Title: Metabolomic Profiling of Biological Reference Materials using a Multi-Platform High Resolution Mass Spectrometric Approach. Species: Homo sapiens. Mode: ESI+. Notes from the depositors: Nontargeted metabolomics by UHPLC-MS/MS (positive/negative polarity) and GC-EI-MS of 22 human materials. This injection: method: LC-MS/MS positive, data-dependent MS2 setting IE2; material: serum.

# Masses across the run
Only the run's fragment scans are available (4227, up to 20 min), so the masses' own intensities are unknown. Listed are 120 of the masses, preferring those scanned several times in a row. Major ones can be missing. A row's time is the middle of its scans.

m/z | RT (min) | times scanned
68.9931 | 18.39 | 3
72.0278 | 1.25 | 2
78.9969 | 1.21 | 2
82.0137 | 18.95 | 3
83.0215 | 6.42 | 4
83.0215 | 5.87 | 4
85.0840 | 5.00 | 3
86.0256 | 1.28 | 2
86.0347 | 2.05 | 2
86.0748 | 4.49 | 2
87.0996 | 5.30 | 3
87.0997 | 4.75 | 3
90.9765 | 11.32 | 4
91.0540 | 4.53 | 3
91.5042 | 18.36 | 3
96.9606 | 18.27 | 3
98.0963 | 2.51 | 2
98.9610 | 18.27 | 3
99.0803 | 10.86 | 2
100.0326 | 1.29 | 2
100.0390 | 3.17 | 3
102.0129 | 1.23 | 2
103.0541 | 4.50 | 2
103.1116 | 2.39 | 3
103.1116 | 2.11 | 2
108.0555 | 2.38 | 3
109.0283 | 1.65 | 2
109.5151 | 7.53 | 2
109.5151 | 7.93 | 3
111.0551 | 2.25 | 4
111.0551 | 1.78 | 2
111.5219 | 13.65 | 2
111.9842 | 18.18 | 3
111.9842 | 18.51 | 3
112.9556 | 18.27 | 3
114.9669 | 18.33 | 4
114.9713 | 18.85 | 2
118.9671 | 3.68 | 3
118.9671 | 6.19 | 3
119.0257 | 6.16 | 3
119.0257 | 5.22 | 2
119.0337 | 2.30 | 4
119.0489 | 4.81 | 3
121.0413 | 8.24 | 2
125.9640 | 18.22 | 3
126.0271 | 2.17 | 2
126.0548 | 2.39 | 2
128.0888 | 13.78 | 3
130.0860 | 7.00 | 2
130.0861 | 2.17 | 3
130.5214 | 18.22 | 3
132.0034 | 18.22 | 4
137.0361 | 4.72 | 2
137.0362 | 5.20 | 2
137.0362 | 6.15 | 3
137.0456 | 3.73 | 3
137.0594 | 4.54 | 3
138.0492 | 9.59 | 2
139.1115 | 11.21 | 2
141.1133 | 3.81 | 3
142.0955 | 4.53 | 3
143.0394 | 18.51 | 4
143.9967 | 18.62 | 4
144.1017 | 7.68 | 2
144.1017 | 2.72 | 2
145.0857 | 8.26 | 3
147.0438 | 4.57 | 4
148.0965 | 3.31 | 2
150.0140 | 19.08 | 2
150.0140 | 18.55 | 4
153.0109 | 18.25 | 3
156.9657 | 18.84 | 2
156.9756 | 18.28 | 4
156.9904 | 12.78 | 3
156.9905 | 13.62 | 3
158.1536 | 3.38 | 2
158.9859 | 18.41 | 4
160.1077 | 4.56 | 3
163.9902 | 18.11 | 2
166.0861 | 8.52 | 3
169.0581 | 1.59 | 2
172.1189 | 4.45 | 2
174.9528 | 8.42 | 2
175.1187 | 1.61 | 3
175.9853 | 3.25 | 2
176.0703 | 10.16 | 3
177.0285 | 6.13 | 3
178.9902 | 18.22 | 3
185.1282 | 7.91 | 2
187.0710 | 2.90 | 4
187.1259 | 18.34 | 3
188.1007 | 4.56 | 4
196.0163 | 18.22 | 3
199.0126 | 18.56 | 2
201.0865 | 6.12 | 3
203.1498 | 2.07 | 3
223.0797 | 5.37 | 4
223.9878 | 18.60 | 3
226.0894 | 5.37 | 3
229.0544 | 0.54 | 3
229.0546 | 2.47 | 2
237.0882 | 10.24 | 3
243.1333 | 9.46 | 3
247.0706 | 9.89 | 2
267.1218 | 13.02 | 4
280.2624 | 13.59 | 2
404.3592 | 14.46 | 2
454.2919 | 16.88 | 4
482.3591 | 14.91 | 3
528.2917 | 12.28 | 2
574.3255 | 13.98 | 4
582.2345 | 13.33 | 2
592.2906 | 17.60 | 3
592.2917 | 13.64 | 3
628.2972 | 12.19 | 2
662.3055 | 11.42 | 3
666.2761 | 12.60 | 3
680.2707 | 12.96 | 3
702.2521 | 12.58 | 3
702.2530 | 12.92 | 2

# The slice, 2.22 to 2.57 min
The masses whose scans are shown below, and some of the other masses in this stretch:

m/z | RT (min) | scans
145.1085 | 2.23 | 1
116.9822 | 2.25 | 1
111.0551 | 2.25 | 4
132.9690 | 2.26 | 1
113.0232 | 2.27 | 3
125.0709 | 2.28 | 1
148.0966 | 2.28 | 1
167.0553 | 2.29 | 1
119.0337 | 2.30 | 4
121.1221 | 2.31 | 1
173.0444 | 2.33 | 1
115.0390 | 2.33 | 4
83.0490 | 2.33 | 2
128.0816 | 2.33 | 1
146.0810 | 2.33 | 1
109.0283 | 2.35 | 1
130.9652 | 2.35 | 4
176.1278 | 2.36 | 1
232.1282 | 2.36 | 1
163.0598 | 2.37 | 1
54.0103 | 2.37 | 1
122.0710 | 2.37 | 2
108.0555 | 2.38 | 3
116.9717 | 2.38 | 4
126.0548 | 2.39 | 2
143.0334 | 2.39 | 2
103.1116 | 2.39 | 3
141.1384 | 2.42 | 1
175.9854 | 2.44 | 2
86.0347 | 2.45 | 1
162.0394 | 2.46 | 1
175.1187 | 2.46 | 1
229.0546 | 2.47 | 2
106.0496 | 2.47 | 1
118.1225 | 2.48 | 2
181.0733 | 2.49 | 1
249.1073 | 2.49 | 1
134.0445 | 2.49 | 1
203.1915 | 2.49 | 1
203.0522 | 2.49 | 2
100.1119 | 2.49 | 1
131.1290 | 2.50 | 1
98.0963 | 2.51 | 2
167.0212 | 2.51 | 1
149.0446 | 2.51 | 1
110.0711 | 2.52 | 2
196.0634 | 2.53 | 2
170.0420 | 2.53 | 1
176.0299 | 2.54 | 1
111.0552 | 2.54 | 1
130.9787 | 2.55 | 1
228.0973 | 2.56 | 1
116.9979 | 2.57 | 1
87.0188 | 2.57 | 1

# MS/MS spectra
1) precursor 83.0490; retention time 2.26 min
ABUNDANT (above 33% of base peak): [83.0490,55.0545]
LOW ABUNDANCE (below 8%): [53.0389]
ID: The ion is C5H7O+. Possibly formed in the source. (p = 1.00).
Assigned peaks:
- 53.0389: C4H5+ (CH2O lost)
- 55.0545: C4H7+ (CO lost)
- 83.0490: C5H7O+ precursor

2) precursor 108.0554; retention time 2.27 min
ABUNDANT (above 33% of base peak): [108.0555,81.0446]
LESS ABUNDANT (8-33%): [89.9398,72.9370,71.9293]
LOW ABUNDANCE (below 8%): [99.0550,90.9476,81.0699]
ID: Likely formula C5H5N3 ([M+H]+, ion C5H6N3+). (p = 0.89).
Structure candidates for C5H5N3 [M+H]+, most likely first:
- 7% 2-(1H-pyrazol-5-yl)acetonitrile, N#CCc1ccn[nH]1
- 7% 2-(1H-imidazol-5-yl)acetonitrile, N#CCc1cnc[nH]1
- 86% other
Assigned peaks:
- 81.0446: C4H5N2+ (HCN lost)
- 108.0555: C5H6N3+ precursor

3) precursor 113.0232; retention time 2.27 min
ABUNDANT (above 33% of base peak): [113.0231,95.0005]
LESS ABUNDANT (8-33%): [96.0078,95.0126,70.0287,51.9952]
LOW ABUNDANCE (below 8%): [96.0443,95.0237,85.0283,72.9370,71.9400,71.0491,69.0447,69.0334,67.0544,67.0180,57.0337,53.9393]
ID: Ion formula probably C5H5O3+.

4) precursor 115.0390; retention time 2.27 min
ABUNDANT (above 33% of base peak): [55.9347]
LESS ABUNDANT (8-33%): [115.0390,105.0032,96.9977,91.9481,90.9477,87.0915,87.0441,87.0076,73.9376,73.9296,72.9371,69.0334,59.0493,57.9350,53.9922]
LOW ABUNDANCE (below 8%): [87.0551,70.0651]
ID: Likely formula C5H6O3 ([M+H]+, ion C5H7O3+). Some main peaks are unassigned, so the spectrum may be mixed.

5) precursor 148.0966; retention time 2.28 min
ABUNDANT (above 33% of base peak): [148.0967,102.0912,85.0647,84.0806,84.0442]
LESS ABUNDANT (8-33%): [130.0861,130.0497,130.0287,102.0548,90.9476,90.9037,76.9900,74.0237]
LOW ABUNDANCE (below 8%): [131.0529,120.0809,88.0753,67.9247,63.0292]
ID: The ion is C6H14NO3+. (p = 1.00).
Assigned peaks:
- 74.0237: C2H4NO2+ (C4H10O lost)
- 84.0442: C4H6NO+
- 84.0806: C5H10N+ (CH2O2 + H2O lost)
- 85.0647: C5H9O+ (CH5NO2 lost)
- 88.0753: C4H10NO+ (C2H4O2 lost)
- 102.0548: C4H8NO2+ (C2H6O lost)
- 102.0912: C5H12NO+ (CH2O2 lost)
- 130.0861: C6H12NO2+ (H2O lost)
- 148.0967: C6H14NO3+ precursor

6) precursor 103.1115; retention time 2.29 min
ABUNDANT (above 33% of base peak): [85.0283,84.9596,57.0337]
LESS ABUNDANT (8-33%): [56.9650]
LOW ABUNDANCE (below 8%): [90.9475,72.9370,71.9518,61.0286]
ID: Likely formula C6H14O ([M+H]+, ion C6H15O+). Some main peaks are unassigned, so the spectrum may be mixed.

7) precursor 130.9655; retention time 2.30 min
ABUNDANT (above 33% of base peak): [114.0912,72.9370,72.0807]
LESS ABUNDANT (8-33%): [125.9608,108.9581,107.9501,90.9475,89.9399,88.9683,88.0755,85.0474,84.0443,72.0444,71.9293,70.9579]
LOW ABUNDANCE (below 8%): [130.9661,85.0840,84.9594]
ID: Likely inorganic or metal-containing ion. This scan alone may not settle the call. (p = 0.78)

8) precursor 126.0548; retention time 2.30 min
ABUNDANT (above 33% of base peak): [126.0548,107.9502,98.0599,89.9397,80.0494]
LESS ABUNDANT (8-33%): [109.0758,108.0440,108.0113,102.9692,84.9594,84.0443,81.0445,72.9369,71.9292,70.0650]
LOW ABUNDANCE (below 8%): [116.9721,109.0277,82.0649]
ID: The ion is C6H8NO2+.

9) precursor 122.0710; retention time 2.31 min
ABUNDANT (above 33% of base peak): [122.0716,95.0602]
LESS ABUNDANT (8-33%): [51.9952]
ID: The ion is C6H8N3+. (p = 1.00).
Assigned peaks:
- 95.0602: C5H7N2+ (HCN lost)
- 122.0716: C6H8N3+ precursor

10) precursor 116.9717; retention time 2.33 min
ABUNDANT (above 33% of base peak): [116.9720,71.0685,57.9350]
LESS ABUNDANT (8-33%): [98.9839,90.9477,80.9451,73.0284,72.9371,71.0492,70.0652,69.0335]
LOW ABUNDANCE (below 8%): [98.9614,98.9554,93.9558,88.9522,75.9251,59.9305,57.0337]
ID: Likely inorganic or metal-containing ion. This scan alone may not settle the call. (p = 0.78)

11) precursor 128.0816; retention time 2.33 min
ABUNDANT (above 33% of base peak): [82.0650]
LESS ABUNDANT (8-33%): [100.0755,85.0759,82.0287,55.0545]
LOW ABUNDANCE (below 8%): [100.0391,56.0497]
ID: The ion is C5H10N3O+.

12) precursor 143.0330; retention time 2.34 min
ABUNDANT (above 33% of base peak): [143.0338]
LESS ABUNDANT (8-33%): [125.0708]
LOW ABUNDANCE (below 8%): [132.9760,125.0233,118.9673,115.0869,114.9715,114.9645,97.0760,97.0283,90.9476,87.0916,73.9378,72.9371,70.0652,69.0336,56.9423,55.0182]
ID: Losses from the precursor: H2O to 125.0233, CH2O2 to 97.0283, C2H2O3 to 69.0336. Low-mass fragments fit 125.0233 C6H5O3+, 97.0283 C5H5O2+, 69.0336 C4H5O+, 55.0182 C3H3O+.

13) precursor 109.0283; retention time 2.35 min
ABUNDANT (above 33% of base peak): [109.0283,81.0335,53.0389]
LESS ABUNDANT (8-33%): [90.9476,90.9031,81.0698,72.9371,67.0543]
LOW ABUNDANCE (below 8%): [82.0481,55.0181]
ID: The ion is C6H5O2+. (p = 1.00).
Structure candidates, most likely first:
- 9% 5-Hydroxymethyl-2-furancarboxaldehyde, O=Cc1ccc(CO)o1 as [M+H-H2O]+
- 4% pyrylium-3-carbaldehyde, O=Cc1ccc[o+]c1 as [M]+
- 4% 1,4-benzoquinone, O=C1C=CC(=O)C=C1 as [M+H]+
- 4% 4-oxohexa-2,5-dienoic acid, C=CC(=O)C=CC(=O)O as [M+H-H2O]+
- 79% other
Assigned peaks:
- 53.0389: C4H5+ (C2O2 lost)
- 55.0181: C3H3O+ (C3H2O lost)
- 81.0335: C5H5O+ (CO lost)
- 109.0283: C6H5O2+ precursor

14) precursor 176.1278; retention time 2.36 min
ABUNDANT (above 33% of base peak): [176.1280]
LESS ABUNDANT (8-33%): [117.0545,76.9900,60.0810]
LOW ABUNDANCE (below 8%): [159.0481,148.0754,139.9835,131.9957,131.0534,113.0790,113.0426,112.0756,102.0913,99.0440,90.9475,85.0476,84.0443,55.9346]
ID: The ion is C8H18NO3+. This scan alone may not settle the call. (p = 0.97).
Assigned peaks:
- 60.0810: C3H10N+
- 84.0443: C4H6NO+
- 99.0440: C5H7O2+
- 102.0913: C5H12NO+ (C3H6O2 lost)
- 112.0756: C6H10NO+
- 117.0545: C5H9O3+ (C3H9N lost)
- 176.1280: C8H18NO3+ precursor

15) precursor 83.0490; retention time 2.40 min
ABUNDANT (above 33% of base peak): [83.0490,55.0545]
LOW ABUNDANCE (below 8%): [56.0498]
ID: The ion is C5H7O+. (p = 1.00).
Assigned peaks:
- 55.0545: C4H7+ (CO lost)
- 83.0490: C5H7O+ precursor

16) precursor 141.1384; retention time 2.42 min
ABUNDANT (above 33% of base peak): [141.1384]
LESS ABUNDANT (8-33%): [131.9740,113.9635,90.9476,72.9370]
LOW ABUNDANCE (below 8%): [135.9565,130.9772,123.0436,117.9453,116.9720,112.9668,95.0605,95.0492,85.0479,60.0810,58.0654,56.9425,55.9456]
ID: The ion is C8H17N2+. Another ion of the same compound would help confirm this.

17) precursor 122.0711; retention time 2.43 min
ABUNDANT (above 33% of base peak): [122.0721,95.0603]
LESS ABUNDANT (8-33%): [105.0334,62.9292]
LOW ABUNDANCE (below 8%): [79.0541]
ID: The ion is C6H8N3+. (p = 1.00).
Assigned peaks:
- 95.0603: C5H7N2+ (HCN lost)
- 122.0721: C6H8N3+ precursor

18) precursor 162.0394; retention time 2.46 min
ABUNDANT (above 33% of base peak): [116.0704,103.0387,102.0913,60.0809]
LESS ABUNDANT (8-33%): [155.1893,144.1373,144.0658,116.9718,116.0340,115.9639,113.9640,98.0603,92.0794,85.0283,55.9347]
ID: Losses from the precursor: CH2O2 to 116.0340. Low-mass fragments fit 116.0340 C4H6NO3+, 103.0387 C4H7O3+, 85.0283 C4H5O2+. Often a marker: 85.0283 (the acylcarnitine marker); isomers are possible.

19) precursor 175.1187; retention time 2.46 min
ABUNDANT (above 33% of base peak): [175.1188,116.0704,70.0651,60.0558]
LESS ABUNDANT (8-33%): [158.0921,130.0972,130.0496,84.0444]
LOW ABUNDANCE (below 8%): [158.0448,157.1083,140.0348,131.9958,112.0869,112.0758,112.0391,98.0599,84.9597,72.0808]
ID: Tentative: Arginine (C6H14N4O2, [M+H]+), N=C(N)NCCCC(N)C(=O)O, or a close isomer.
Assigned peaks:
- 70.0651: C4H8N+
- 72.0808: C4H10N+
- 112.0869: C5H10N3+ (CH5NO2 lost)
- 116.0704: C5H10NO2+ (CH5N3 lost)
- 130.0972: C5H12N3O+ (CH3NO lost)
- 157.1083: C6H13N4O+ (H2O lost)
- 158.0921: C6H12N3O2+ (NH3 lost)
- 175.1188: C6H15N4O2+ precursor

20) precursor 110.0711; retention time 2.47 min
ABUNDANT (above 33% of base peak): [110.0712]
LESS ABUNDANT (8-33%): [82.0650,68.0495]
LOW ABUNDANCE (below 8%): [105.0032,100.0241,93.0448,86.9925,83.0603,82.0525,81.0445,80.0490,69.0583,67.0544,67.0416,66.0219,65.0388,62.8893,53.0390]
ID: Likely formula C5H7N3 ([M+H]+, ion C5H8N3+). (p = 0.98).
Assigned peaks:
- 53.0390: C4H5+ (CH3N3 lost)
- 68.0495: C4H6N+ (CH2N2 lost)
- 81.0445: C4H5N2+ (CH3N lost)
- 83.0603: C4H7N2+ (HCN lost)
- 93.0448: C5H5N2+ (NH3 lost)
- 110.0712: C5H8N3+ precursor

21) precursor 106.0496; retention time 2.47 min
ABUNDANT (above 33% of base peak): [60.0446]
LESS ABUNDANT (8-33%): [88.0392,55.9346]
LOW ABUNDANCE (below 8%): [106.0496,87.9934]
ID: [M+H]+ of C3H7NO3, probably SERINE, NC(CO)C(=O)O. (p = 0.81). Class: Carboxylic acids and derivatives.
Structure candidates for C3H7NO3 [M+H]+, most likely first:
- 81% SERINE, NC(CO)C(=O)O
- 19% other
Assigned peaks:
- 60.0446: C2H6NO+ (CH2O2 lost)
- 88.0392: C3H6NO2+ (H2O lost)
- 106.0496: C3H8NO3+ precursor

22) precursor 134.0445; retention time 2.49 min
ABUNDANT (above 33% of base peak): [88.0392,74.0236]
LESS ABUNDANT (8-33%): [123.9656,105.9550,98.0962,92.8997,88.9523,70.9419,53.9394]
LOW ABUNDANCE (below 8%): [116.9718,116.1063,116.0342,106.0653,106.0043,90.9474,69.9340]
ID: Tentatively Aspartic acid, NC(CC(=O)O)C(=O)O (C4H7NO4, [M+H]+). (p = 0.55). Class: Carboxylic acids and derivatives.
Structure candidates for C4H7NO4 [M+H]+, most likely first:
- 55% Aspartic acid, NC(CC(=O)O)C(=O)O
- 45% other
Assigned peaks:
- 74.0236: C2H4NO2+ (C2H4O2 lost)
- 88.0392: C3H6NO2+ (CH2O2 lost)
- 116.0342: C4H6NO3+ (H2O lost)

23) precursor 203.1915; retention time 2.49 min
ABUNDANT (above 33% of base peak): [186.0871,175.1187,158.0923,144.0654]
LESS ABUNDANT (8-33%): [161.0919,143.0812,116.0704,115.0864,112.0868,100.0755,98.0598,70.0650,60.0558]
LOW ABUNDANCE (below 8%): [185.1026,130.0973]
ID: Unknown.

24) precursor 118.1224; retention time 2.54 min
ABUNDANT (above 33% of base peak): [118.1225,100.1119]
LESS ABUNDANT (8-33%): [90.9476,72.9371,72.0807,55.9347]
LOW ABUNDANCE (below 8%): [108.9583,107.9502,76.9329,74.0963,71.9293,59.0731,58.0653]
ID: The ion is C6H16NO+. (p = 1.00).
Structure candidates for C6H15NO [M+H]+, most likely first:
- 33% N,N-Diethylethanolamine, CCN(CC)CCO
- 67% other
Assigned peaks:
- 58.0653: C3H8N+ (C3H8O lost)
- 72.0807: C4H10N+ (C2H6O lost)
- 74.0963: C4H12N+ (C2H4O lost)
- 100.1119: C6H14N+ (H2O lost)
- 118.1225: C6H16NO+ precursor

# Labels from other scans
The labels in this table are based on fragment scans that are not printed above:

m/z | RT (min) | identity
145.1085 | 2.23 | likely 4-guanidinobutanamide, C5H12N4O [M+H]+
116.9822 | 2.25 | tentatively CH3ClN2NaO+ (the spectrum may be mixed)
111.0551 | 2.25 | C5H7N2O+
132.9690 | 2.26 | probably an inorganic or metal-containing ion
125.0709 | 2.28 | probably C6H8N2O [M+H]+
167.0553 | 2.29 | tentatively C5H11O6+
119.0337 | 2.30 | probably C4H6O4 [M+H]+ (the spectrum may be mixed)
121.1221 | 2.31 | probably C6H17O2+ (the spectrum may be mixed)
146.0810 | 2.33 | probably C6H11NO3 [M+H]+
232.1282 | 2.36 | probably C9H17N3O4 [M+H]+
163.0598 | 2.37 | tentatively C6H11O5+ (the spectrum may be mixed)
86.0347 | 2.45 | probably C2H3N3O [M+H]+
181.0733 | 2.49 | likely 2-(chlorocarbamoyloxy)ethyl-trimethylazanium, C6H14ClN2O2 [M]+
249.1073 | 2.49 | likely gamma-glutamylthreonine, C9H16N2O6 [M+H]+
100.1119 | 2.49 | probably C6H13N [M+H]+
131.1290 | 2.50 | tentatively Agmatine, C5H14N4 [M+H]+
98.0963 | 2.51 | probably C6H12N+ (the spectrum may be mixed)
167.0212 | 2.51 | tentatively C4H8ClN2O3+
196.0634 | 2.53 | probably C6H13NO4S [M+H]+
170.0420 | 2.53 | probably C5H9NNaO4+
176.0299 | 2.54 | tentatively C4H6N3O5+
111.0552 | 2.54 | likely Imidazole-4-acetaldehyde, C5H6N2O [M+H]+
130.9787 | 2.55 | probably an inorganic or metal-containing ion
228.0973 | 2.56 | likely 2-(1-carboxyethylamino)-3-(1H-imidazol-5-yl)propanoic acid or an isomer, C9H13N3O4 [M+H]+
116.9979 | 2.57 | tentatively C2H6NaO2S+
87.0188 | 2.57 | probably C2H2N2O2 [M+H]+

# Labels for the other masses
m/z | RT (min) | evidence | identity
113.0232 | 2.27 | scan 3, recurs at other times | tentatively C5H5O3+ (perhaps background, or a peak's tail)
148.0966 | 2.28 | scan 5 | C6H14NO3+
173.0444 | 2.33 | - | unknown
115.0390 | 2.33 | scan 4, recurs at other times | probably C5H6O3 [M+H]+ (the spectrum may be mixed) (perhaps background, or a peak's tail)
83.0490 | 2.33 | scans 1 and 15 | C5H7O+
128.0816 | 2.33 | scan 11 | probably C5H10N3O+
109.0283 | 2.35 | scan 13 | C6H5O2+
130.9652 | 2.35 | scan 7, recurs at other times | probably an inorganic or metal-containing ion (perhaps background, or a peak's tail)
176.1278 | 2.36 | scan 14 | probably C8H18NO3+
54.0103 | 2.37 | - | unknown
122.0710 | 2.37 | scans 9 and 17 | C6H8N3+
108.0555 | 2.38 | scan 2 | probably C5H5N3 [M+H]+
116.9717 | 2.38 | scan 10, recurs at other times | probably an inorganic or metal-containing ion (perhaps background, or a peak's tail)
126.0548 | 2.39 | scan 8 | probably C6H8NO2+
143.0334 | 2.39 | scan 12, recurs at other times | unknown (perhaps background, or a peak's tail)
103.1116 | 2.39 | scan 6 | probably C6H14O [M+H]+ (the spectrum may be mixed)
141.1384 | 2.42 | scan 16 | probably C8H17N2+
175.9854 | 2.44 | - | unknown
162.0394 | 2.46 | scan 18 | unknown
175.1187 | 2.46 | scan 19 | tentatively Arginine or an isomer, C6H14N4O2 [M+H]+
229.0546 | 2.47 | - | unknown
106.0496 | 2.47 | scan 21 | likely SERINE, C3H7NO3 [M+H]+
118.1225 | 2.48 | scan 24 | C6H16NO+
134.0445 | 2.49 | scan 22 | tentatively Aspartic acid, C4H7NO4 [M+H]+
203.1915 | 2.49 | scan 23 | unknown
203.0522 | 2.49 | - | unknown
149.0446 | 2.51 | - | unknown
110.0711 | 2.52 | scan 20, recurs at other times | probably C5H7N3 [M+H]+ (perhaps background, or a peak's tail)